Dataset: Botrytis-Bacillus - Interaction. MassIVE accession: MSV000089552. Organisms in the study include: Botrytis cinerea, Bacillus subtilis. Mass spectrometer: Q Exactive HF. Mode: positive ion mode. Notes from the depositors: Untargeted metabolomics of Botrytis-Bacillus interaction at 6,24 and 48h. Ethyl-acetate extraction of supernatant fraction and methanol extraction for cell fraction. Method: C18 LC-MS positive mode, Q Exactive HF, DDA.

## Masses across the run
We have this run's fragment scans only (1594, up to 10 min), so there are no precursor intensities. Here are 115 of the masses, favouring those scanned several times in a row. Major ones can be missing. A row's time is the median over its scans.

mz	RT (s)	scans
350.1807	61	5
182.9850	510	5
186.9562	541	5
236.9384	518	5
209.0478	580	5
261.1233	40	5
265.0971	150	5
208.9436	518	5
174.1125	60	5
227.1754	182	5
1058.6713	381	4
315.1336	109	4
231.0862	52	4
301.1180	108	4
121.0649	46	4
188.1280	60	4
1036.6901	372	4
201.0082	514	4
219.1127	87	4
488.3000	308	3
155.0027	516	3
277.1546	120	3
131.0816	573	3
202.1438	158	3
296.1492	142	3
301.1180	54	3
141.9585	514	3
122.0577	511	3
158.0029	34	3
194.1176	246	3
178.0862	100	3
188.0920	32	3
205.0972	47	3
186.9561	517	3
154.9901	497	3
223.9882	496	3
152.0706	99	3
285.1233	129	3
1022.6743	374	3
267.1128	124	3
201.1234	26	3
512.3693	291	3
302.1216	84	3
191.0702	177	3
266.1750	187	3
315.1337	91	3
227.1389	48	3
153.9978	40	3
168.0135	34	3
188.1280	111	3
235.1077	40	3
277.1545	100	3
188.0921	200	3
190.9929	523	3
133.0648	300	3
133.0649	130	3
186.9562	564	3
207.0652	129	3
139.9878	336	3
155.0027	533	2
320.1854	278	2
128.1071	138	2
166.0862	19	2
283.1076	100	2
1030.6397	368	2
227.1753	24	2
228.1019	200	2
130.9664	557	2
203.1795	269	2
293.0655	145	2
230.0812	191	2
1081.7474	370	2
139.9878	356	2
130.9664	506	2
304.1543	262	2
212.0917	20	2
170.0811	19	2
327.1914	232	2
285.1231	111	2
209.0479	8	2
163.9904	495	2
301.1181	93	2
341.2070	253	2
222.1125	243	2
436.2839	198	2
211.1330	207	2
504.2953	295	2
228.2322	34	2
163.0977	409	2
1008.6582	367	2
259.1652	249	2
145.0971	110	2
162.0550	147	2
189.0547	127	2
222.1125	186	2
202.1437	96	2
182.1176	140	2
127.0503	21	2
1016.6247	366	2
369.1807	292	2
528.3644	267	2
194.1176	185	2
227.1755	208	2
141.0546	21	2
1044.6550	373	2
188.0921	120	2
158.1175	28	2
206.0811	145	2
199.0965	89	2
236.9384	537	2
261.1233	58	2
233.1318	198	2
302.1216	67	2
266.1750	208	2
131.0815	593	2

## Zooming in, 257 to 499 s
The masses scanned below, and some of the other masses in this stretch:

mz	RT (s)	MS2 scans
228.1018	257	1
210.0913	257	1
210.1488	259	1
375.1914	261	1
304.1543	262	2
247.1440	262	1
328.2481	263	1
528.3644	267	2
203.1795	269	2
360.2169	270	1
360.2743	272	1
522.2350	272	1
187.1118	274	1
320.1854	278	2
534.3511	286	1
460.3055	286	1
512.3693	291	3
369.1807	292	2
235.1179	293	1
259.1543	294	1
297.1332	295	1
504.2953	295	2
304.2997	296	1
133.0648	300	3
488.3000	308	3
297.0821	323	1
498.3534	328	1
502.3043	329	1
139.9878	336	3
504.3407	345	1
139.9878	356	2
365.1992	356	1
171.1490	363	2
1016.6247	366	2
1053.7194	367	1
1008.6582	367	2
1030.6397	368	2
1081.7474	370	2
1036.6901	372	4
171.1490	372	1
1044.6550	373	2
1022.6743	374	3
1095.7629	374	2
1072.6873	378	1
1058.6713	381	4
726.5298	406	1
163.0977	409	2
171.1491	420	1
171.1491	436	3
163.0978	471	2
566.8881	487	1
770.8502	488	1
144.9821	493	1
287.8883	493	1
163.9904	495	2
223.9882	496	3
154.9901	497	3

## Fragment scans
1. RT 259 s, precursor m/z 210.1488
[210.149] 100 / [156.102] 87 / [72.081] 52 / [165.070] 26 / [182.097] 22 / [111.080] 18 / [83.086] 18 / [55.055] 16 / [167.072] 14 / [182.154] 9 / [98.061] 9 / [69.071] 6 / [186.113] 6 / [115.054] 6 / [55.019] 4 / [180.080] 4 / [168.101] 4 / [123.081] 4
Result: Composition C12H20NO2+; not identified further.
Annotated peaks: m/z 55.019 C3H3O+; m/z 55.055 C4H7+; m/z 69.071 C5H9+; m/z 72.081 C4H10N+; m/z 83.086 C6H11+; m/z 98.061 C5H8NO+; m/z 111.080 C7H11O+ loss of C5H9NO; m/z 115.054 C9H7+; m/z 123.081 C8H11O+ loss of C4H9NO; m/z 156.102 C8H14NO2+ loss of C4H6; m/z 182.154 C11H20NO+ loss of CO; m/z 210.149 C12H20NO2+ (precursor)

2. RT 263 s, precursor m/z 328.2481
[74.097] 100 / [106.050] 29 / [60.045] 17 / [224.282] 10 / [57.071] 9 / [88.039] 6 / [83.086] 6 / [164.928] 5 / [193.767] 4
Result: Composition C18H34NO4+; not identified further. Class: Carboxylic acids and derivatives.
Annotated peaks: m/z 57.071 C4H9+; m/z 60.045 C2H6NO+; m/z 74.097 C4H12N+; m/z 83.086 C6H11+; m/z 88.039 C3H6NO2+; m/z 106.050 C3H8NO3+

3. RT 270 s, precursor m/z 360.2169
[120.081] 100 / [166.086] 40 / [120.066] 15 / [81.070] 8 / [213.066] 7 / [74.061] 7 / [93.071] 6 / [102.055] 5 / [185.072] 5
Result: Composition C21H30NO4+; not identified further. Class: Carboxylic acids and derivatives.
Annotated peaks: m/z 74.061 C3H8NO+; m/z 81.070 C6H9+; m/z 93.071 C7H9+; m/z 102.055 C4H8NO2+; m/z 120.066 C4H10NO3+; m/z 120.081 C8H10N+; m/z 166.086 C9H12NO2+

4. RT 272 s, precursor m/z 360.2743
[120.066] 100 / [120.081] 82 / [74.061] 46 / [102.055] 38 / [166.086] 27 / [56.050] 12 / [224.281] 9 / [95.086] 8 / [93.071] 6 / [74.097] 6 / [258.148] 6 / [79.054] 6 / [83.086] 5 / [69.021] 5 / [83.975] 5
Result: Ion C19H38NO5+, likely [M+H]+ of C19H37NO5; structure open. Class: Carboxylic acids and derivatives.
Chance of each structure for C19H37NO5 [M+H]+: CC(O)C(NC(=O)CCCCCCCCCCCCCCO)C(=O)O (in silico): 14%; CCCCCCC(O)CCCCCCCC(=O)NC(C(=O)O)C(C)O (in silico): 5%; not listed: 81%
Annotated peaks: m/z 56.050 C3H6N+; m/z 74.061 C3H8NO+; m/z 74.097 C4H12N+; m/z 79.054 C6H7+; m/z 83.086 C6H11+; m/z 93.071 C7H9+; m/z 95.086 C7H11+; m/z 102.055 C4H8NO2+; m/z 120.066 C4H10NO3+; m/z 120.081 C8H10N+; m/z 166.086 C9H12NO2+

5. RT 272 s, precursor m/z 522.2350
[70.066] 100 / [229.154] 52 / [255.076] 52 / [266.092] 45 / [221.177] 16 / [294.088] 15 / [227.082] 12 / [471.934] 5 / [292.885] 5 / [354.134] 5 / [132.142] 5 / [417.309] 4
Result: Ion C27H32N5O6+, likely [M+H]+ of C27H31N5O6; structure open. Class: Carboxylic acids and derivatives.
Annotated peaks: m/z 70.066 C4H8N+; m/z 221.177 C12H21N4+; m/z 227.082 C13H11N2O2+; m/z 229.154 C11H21N2O3+; m/z 255.076 C14H11N2O3+; m/z 266.092 C15H12N3O2+; m/z 294.088 C16H12N3O3+; m/z 354.134 C20H20NO5+

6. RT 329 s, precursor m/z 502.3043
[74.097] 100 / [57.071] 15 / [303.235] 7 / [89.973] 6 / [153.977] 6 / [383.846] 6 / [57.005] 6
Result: By mass alone: 74.097 C4H12N+, 57.071 C4H9+.

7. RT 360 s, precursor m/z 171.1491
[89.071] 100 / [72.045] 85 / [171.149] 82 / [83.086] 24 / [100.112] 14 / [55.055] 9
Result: Ion C9H19N2O+, likely [M+H]+ of C9H18N2O; structure open.
Chance of each structure for C9H18N2O [M+H]+: 3-Cyclohexyl-1,1-dimethylurea, CN(C)C(=O)NC1CCCCC1: 28%; not listed: 72%
Annotated peaks: m/z 55.055 C4H7+; m/z 72.045 C3H6NO+ loss of C6H13N; m/z 83.086 C6H11+ loss of C3H8N2O; m/z 89.071 C3H9N2O+ loss of C6H10; m/z 100.112 C6H14N+ loss of C3H5NO; m/z 171.149 C9H19N2O+ (precursor)

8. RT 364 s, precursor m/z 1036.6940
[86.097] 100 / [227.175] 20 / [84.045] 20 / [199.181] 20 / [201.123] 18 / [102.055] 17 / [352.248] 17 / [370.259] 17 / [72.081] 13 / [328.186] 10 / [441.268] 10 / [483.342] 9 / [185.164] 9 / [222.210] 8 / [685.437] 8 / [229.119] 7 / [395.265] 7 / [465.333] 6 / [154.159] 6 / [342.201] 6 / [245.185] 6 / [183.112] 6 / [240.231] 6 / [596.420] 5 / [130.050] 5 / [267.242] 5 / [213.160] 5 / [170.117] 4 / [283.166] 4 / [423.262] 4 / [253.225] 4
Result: Ion C53H94N7O13+, likely [M+H]+ of C53H93N7O13; structure open. Class: Peptidomimetics.
Annotated peaks: m/z 72.081 C4H10N+; m/z 84.045 C4H6NO+; m/z 86.097 C5H12N+; m/z 102.055 C4H8NO2+; m/z 130.050 C5H8NO3+; m/z 154.159 C10H20N+; m/z 170.117 C9H16NO2+; m/z 183.112 C9H15N2O2+; m/z 185.164 C10H21N2O+; m/z 199.181 C11H23N2O+; m/z 201.123 C9H17N2O3+; m/z 213.160 C11H21N2O2+; m/z 227.175 C12H23N2O2+; m/z 229.119 C10H17N2O4+; m/z 283.166 C14H23N2O4+; m/z 352.248 C20H34NO4+; m/z 370.259 C20H36NO5+; m/z 441.268 C16H37N6O8+

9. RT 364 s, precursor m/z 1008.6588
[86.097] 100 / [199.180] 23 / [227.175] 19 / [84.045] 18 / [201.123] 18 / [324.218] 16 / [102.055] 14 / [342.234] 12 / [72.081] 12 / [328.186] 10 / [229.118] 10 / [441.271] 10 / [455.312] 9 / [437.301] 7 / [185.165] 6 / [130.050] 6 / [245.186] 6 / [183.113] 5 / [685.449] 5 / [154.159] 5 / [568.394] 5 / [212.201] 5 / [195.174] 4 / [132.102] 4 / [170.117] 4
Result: Ion C51H90N7O13+, likely [M+H]+ of C51H89N7O13; structure open. Class: Peptidomimetics.
Annotated peaks: m/z 72.081 C4H10N+; m/z 84.045 C4H6NO+; m/z 86.097 C5H12N+; m/z 102.055 C4H8NO2+; m/z 130.050 C5H8NO3+; m/z 132.102 C6H14NO2+; m/z 154.159 C10H20N+; m/z 170.117 C9H16NO2+; m/z 183.113 C9H15N2O2+; m/z 185.165 C10H21N2O+; m/z 195.174 C13H23O+; m/z 199.180 C11H23N2O+; m/z 201.123 C9H17N2O3+; m/z 212.201 C13H26NO+; m/z 227.175 C12H23N2O2+; m/z 229.118 C10H17N2O4+; m/z 245.186 C12H25N2O3+; m/z 328.186 C15H26N3O5+; m/z 342.234 C26H30+•; m/z 437.301 C24H41N2O5+; m/z 455.312 C24H43N2O6+

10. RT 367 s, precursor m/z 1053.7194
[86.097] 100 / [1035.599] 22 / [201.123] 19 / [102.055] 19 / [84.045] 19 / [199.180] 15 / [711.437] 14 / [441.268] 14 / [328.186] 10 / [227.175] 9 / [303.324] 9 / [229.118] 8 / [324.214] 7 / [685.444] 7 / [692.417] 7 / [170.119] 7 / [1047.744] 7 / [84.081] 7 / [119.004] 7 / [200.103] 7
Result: Appears at about the same time as scan 8, and together they fit one molecule, C53H93N7O13, as [M+H]+ there and [M+NH4]+ here. [M+NH4]+ of C53H93N7O13; a weak lead is COC(=O)CC1NC(=O)C(C(C)C)NC(=O)C(CC(C)C)NC(=O)C(CC(C)C)NC(=O)C(CCC(=O)O)NC(=O)CC(CCCCCCCCC(C)C)OC(=O)C(CC(C)C)NC(=O)C(CC(C)C)NC1=O or something close to it. Class: Peptidomimetics.
Annotated peaks: m/z 84.045 C4H6NO+; m/z 84.081 C5H10N+; m/z 86.097 C5H12N+; m/z 102.055 C4H8NO2+; m/z 199.180 C11H23N2O+; m/z 200.103 C8H14N3O3+; m/z 229.118 C10H17N2O4+; m/z 303.324 C15H39N6+; m/z 328.186 C15H26N3O5+; m/z 441.268 C16H37N6O8+; m/z 711.437 C32H63N4O13+

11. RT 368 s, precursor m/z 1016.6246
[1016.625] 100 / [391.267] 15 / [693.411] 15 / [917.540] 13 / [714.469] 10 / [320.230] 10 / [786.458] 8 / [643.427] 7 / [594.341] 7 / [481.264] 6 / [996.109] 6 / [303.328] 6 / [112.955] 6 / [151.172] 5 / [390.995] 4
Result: Best ion formula, uncertain: C50H87N7NaO13+.
Chance of each structure for C50H87N7O13 [M+Na]+: CC(C)CCCCCCCC1CC(=O)NC(CCC(=O)O)C(=O)NC(CC(C)C)C(=O)NC(CC(C)C)C(=O)NC(C(C)C)C(=O)NC(CC(=O)O)C(=O)NC(CC(C)C)C(=O)NC(C(C)C)C(=O)O1: 6%; CCC(C)CCCCCCC1CC(=O)NC(CCC(=O)O)C(=O)NC(CC(C)C)C(=O)NC(CC(C)C)C(=O)NC(C(C)C)C(=O)NC(CC(=O)O)C(=O)NC(CC(C)C)C(=O)NC(C(C)C)C(=O)O1: 5%; not listed: 89%
Annotated peaks: m/z 391.267 C16H35N6O5+; m/z 1016.625 C50H87N7NaO13+ (precursor)

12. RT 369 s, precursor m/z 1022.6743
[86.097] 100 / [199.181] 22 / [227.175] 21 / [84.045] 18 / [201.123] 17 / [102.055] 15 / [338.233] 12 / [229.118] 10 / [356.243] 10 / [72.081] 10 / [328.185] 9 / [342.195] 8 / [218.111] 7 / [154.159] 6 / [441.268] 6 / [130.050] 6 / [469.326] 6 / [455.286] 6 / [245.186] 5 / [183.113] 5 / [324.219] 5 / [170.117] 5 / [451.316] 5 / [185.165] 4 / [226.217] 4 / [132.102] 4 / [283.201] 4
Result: Ion C52H92N7O13+, likely [M+H]+ of C52H91N7O13; structure open.
Annotated peaks: m/z 72.081 C4H10N+; m/z 84.045 C4H6NO+; m/z 86.097 C5H12N+; m/z 102.055 C4H8NO2+; m/z 130.050 C5H8NO3+; m/z 132.102 C6H14NO2+; m/z 154.159 C10H20N+; m/z 170.117 C9H16NO2+; m/z 183.113 C9H15N2O2+; m/z 185.165 C10H21N2O+; m/z 199.181 C11H23N2O+; m/z 201.123 C9H17N2O3+; m/z 226.217 C14H28NO+; m/z 227.175 C12H23N2O2+; m/z 229.118 C10H17N2O4+; m/z 245.186 C12H25N2O3+; m/z 324.219 C19H26N5+; m/z 356.243 C19H34NO5+; m/z 451.316 C25H43N2O5+

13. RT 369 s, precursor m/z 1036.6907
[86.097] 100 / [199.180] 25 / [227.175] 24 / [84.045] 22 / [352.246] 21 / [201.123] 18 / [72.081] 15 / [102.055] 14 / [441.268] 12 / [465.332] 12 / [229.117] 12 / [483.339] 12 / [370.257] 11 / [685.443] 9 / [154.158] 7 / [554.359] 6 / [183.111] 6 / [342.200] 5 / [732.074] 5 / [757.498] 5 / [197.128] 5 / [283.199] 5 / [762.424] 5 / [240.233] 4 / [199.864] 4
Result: Appears at about the same time as scan 10, and the two masses fit one molecule, C53H93N7O13, as [M+NH4]+ there and [M+H]+ here. That would make the ion C53H94N7O13+.
Annotated peaks: m/z 72.081 C4H10N+; m/z 84.045 C4H6NO+; m/z 86.097 C5H12N+; m/z 102.055 C4H8NO2+; m/z 197.128 C10H17N2O2+; m/z 199.180 C11H23N2O+; m/z 201.123 C9H17N2O3+; m/z 229.117 C8H15N5O3+•; m/z 240.233 C15H30NO+; m/z 283.199 C10H27N4O5+; m/z 342.200 C11H28N5O7+; m/z 352.246 C16H30N7O2+; m/z 441.268 C16H37N6O8+; m/z 685.443 C39H61N2O8+; m/z 762.424 C33H60N7O13+

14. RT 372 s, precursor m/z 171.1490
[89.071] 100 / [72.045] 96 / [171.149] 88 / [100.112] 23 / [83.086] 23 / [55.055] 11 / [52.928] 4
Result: Ion C9H19N2O+, likely [M+H]+ of C9H18N2O; structure open.
Chance of each structure for C9H18N2O [M+H]+: 3-Cyclohexyl-1,1-dimethylurea, CN(C)C(=O)NC1CCCCC1: 28%; not listed: 72%
Annotated peaks: m/z 55.055 C4H7+; m/z 72.045 C3H6NO+ loss of C6H13N; m/z 83.086 C6H11+ loss of C3H8N2O; m/z 89.071 C3H9N2O+ loss of C6H10; m/z 100.112 C6H14N+ loss of C3H5NO; m/z 171.149 C9H19N2O+ (precursor)

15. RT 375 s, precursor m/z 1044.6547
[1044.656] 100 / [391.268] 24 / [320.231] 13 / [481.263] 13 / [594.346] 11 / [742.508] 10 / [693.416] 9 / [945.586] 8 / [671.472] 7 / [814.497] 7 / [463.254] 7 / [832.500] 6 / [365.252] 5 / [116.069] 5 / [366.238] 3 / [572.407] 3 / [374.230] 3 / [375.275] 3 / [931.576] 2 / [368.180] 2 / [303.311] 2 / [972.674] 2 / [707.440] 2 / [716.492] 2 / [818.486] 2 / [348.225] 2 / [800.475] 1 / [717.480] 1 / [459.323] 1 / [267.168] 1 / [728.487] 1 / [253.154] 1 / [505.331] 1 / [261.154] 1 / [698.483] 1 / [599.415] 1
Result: Comes out with scan 12, and together they fit one molecule, C52H91N7O13, as [M+H]+ there and [M+Na]+ here. That would make the ion C52H91N7NaO13+.
Annotated peaks: m/z 261.154 C8H22N4NaO4+; m/z 267.168 C12H24N2NaO3+; m/z 1044.656 C52H91N7NaO13+ (precursor)

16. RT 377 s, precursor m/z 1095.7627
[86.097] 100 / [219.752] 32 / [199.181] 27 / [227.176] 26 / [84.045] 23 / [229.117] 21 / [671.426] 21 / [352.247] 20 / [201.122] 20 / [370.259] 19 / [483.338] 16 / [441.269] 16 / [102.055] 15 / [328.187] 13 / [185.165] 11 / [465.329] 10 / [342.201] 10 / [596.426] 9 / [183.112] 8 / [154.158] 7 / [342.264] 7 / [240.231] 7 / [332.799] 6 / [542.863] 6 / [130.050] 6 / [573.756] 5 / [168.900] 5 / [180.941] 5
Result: Best ion formula, uncertain: C56H103N8O13+.
Annotated peaks: m/z 84.045 C4H6NO+; m/z 86.097 C5H12N+; m/z 102.055 C4H8NO2+; m/z 130.050 C5H8NO3+; m/z 154.158 C10H20N+; m/z 183.112 C9H15N2O2+; m/z 185.165 C10H21N2O+; m/z 199.181 C11H23N2O+; m/z 227.176 C12H23N2O2+; m/z 229.117 C8H15N5O3+•; m/z 328.187 C15H26N3O5+; m/z 342.264 C19H36NO4+; m/z 352.247 C16H30N7O2+; m/z 370.259 C20H36NO5+

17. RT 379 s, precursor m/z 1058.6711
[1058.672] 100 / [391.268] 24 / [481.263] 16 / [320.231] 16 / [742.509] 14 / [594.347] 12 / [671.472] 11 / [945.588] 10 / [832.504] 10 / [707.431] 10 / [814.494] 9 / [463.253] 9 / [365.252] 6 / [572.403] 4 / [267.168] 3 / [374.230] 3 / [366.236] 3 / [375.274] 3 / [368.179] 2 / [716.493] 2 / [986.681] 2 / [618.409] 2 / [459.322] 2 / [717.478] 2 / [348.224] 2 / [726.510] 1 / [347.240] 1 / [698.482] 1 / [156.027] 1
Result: Ion C53H93N7NaO13+, likely [M+Na]+ of C53H93N7O13; structure open. Class: Peptidomimetics.
Annotated peaks: m/z 267.168 C12H24N2NaO3+; m/z 347.240 C14H31N6O4+; m/z 348.224 C14H30N5O5+; m/z 945.588 C47H82N6NaO12+; m/z 986.681 C52H93N5NaO11+ loss of CN2O2; m/z 1058.672 C53H93N7NaO13+ (precursor)

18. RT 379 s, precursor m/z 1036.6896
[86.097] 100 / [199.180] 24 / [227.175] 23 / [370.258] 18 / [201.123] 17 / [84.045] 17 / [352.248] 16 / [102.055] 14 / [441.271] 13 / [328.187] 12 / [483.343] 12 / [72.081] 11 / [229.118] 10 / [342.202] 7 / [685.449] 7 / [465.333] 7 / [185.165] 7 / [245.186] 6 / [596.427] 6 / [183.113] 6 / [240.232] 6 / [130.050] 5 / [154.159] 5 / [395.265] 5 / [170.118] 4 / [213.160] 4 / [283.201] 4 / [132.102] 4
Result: This mass peaks at the same time as that of scan 10, and the two masses fit one molecule, C53H93N7O13, as [M+NH4]+ there and [M+H]+ here. That would make the ion C53H94N7O13+.
Annotated peaks: m/z 72.081 C4H10N+; m/z 84.045 C4H6NO+; m/z 86.097 C5H12N+; m/z 102.055 C4H8NO2+; m/z 130.050 C5H8NO3+; m/z 132.102 C6H14NO2+; m/z 154.159 C10H20N+; m/z 170.118 C9H16NO2+; m/z 183.113 C9H15N2O2+; m/z 185.165 C10H21N2O+; m/z 199.180 C11H23N2O+; m/z 201.123 C9H17N2O3+; m/z 213.160 C11H21N2O2+; m/z 227.175 C12H23N2O2+; m/z 229.118 C10H17N2O4+; m/z 240.232 C15H30NO+; m/z 245.186 C12H25N2O3+; m/z 283.201 C15H27N2O3+; m/z 328.187 C15H26N3O5+; m/z 352.248 C20H34NO4+; m/z 370.258 C20H36NO5+; m/z 465.333 C26H45N2O5+; m/z 483.343 C26H47N2O6+

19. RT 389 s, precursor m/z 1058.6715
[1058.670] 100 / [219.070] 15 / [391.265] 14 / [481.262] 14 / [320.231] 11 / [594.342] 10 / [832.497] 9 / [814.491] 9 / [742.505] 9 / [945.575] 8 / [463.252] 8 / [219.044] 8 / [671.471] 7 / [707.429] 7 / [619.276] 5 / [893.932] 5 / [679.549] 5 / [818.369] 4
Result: Ion C53H93N7NaO13+, likely [M+Na]+ of C53H93N7O13; structure open. Class: Peptidomimetics.
Chance of each structure for C53H93N7O13 [M+Na]+: Surfactin C, CC(C)CCCCCCCCCC1CC(O)=NC(CCC(=O)O)C(O)=NC(CC(C)C)C(O)=NC(CC(C)C)C(O)=NC(C(C)C)C(O)=NC(CC(=O)O)C(O)=NC(CC(C)C)C(O)=NC(CC(C)C)C(=O)O1: 18%; CC(C)CCCCCCCCCCC1OC(=O)C(CC(C)C)NC(=O)C(CC(C)C)NC(=O)C(CC(=O)O)NC(=O)C(C(C)C)NC(=O)C(CC(C)C)NC(=O)C(CC(C)C)NC(=O)C(CCC(=O)O)NC1=O: 10%; CCCCCCCCCCCCC1CC(=O)NC(CCC(=O)O)C(=O)NC(CC(C)C)C(=O)NC(CC(C)C)C(=O)NC(C(C)C)C(=O)NC(CC(=O)O)C(=O)NC(CC(C)C)C(=O)NC(CC(C)C)C(=O)O1: 7%; CCC(C)CCCCCCCCC1CC(O)=NC(CCC(=O)O)C(O)=NC(CC(C)C)C(O)=NC(CC(C)C)C(O)=NC(C(C)C)C(O)=NC(CC(=O)O)C(O)=NC(CC(C)C)C(O)=NC(CC(C)C)C(=O)O1: 6%; CCC(C)CCCCCCCCC1CC(=O)NC(CCC(=O)O)C(=O)NC(CC(C)C)C(=O)NC(CC(C)C)C(=O)NC(C(C)C)C(=O)NC(CC(=O)O)C(=O)NC(CC(C)C)C(=O)NC(C(C)CC)C(=O)O1: 5%; not listed: 54%
Annotated peaks: m/z 219.070 C4H12N4NaO5+; m/z 320.231 C16H31N3NaO2+; m/z 619.276 C32H43O12+; m/z 707.429 C32H64N2NaO13+; m/z 945.575 C48H82N4NaO13+; m/z 1058.670 C53H93N7NaO13+ (precursor)

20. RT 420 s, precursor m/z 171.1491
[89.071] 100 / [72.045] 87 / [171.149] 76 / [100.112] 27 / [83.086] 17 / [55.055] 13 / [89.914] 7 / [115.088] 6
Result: Ion C9H19N2O+, likely [M+H]+ of C9H18N2O; structure open.
Chance of each structure for C9H18N2O [M+H]+: 3-Cyclohexyl-1,1-dimethylurea, CN(C)C(=O)NC1CCCCC1: 28%; not listed: 72%
Annotated peaks: m/z 55.055 C4H7+; m/z 72.045 C3H6NO+ loss of C6H13N; m/z 83.086 C6H11+ loss of C3H8N2O; m/z 89.071 C3H9N2O+ loss of C6H10; m/z 100.112 C6H14N+ loss of C3H5NO; m/z 115.088 C5H11N2O+ loss of C4H8; m/z 171.149 C9H19N2O+ (precursor)

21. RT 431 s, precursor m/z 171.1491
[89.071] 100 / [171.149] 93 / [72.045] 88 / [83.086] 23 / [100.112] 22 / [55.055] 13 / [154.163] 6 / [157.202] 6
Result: Ion C9H19N2O+, likely [M+H]+ of C9H18N2O; structure open.
Chance of each structure for C9H18N2O [M+H]+: 3-Cyclohexyl-1,1-dimethylurea, CN(C)C(=O)NC1CCCCC1: 28%; not listed: 72%
Annotated peaks: m/z 55.055 C4H7+; m/z 72.045 C3H6NO+ loss of C6H13N; m/z 83.086 C6H11+ loss of C3H8N2O; m/z 89.071 C3H9N2O+ loss of C6H10; m/z 100.112 C6H14N+ loss of C3H5NO; m/z 171.149 C9H19N2O+ (precursor)

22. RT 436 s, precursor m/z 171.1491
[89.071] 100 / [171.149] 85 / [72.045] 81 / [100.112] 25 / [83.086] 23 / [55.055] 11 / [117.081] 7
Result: Ion C9H19N2O+, likely [M+H]+ of C9H18N2O; structure open.
Chance of each structure for C9H18N2O [M+H]+: 3-Cyclohexyl-1,1-dimethylurea, CN(C)C(=O)NC1CCCCC1: 28%; not listed: 72%
Annotated peaks: m/z 55.055 C4H7+; m/z 72.045 C3H6NO+ loss of C6H13N; m/z 83.086 C6H11+ loss of C3H8N2O; m/z 89.071 C3H9N2O+ loss of C6H10; m/z 100.112 C6H14N+ loss of C3H5NO; m/z 171.149 C9H19N2O+ (precursor)

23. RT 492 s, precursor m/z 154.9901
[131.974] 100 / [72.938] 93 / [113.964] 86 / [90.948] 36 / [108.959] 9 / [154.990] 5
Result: Reads as inorganic or metal-containing ion.

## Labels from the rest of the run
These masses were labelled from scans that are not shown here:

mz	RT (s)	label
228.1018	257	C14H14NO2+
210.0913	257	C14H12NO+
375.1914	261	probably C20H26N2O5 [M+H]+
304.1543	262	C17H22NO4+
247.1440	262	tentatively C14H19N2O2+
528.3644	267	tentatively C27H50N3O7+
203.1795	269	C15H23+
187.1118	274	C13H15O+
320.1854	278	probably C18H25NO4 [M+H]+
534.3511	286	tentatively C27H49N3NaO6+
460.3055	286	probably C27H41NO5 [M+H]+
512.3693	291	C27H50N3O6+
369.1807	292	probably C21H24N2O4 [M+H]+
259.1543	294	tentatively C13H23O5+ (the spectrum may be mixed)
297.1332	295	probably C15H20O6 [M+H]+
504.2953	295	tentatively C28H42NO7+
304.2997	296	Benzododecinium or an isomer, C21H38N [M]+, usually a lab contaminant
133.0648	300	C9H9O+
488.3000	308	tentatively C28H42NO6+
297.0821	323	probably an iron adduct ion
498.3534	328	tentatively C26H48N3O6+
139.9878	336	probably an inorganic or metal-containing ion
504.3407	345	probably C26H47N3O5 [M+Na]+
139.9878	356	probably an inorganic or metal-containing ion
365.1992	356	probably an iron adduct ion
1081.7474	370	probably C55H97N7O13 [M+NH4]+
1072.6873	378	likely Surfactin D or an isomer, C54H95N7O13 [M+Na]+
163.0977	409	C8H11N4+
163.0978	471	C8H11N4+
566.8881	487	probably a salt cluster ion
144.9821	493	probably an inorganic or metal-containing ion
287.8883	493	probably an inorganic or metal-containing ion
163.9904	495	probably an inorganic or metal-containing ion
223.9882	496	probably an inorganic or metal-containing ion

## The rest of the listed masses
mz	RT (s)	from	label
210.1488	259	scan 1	C12H20NO2+
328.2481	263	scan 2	C18H34NO4+
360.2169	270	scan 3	C21H30NO4+
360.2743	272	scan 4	probably C19H37NO5 [M+H]+
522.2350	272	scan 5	probably C27H31N5O6 [M+H]+
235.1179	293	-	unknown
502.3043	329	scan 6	unknown
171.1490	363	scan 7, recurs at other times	probably C9H18N2O [M+H]+ (perhaps background, or a peak's tail)
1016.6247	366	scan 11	tentatively C50H87N7NaO13+
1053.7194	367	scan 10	tentatively COC(=O)CC1NC(=O)C(C(C)C)NC(=O)C(CC(C)C)NC(=O)C(CC(C)C)NC(=O)C(CCC(=O)O)NC(=O)CC(CCCCCCCCC(C)C)OC(=O)C(CC(C)C)NC(=O)C(CC(C)C)NC1=O or an isomer, C53H93N7O13 [M+NH4]+
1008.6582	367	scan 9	probably C51H89N7O13 [M+H]+
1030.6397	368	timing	probably [M+Na]+ of the molecule that gives 1008.6582 (C51H89N7O13)
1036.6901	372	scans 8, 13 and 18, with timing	probably [M+H]+ of the molecule that gives 1053.7194 (C53H93N7O13)
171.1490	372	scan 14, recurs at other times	probably C9H18N2O [M+H]+ (perhaps background, or a peak's tail)
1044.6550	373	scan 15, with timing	probably [M+Na]+ of the molecule that gives 1022.6743 (C52H91N7O13)
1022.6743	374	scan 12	probably C52H91N7O13 [M+H]+
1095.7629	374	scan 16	tentatively C56H103N8O13+
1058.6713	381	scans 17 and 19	probably C53H93N7O13 [M+Na]+
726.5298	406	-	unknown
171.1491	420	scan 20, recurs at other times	probably C9H18N2O [M+H]+ (perhaps background, or a peak's tail)
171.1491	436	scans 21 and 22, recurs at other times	probably C9H18N2O [M+H]+ (perhaps background, or a peak's tail)
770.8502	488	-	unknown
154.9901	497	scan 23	probably an inorganic or metal-containing ion

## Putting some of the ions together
- At 367 s, 2 masses probably come from one molecule, tentatively COC(=O)CC1NC(=O)C(C(C)C)NC(=O)C(CC(C)C)NC(=O)C(CC(C)C)NC(=O)C(CCC(=O)O)NC(=O)CC(CCCCCCCCC(C)C)OC(=O)C(CC(C)C)NC(=O)C(CC(C)C)NC1=O or an isomer (C53H93N7O13): 1053.7194 [M+NH4]+ and 1036.6901 [M+H]+.
- At 367 s, 2 masses probably come from one molecule, C51H89N7O13: 1008.6582 [M+H]+ and 1030.6397 [M+Na]+.
- At 374 s, 2 masses probably come from one molecule, C52H91N7O13: 1022.6743 [M+H]+ and 1044.6550 [M+Na]+.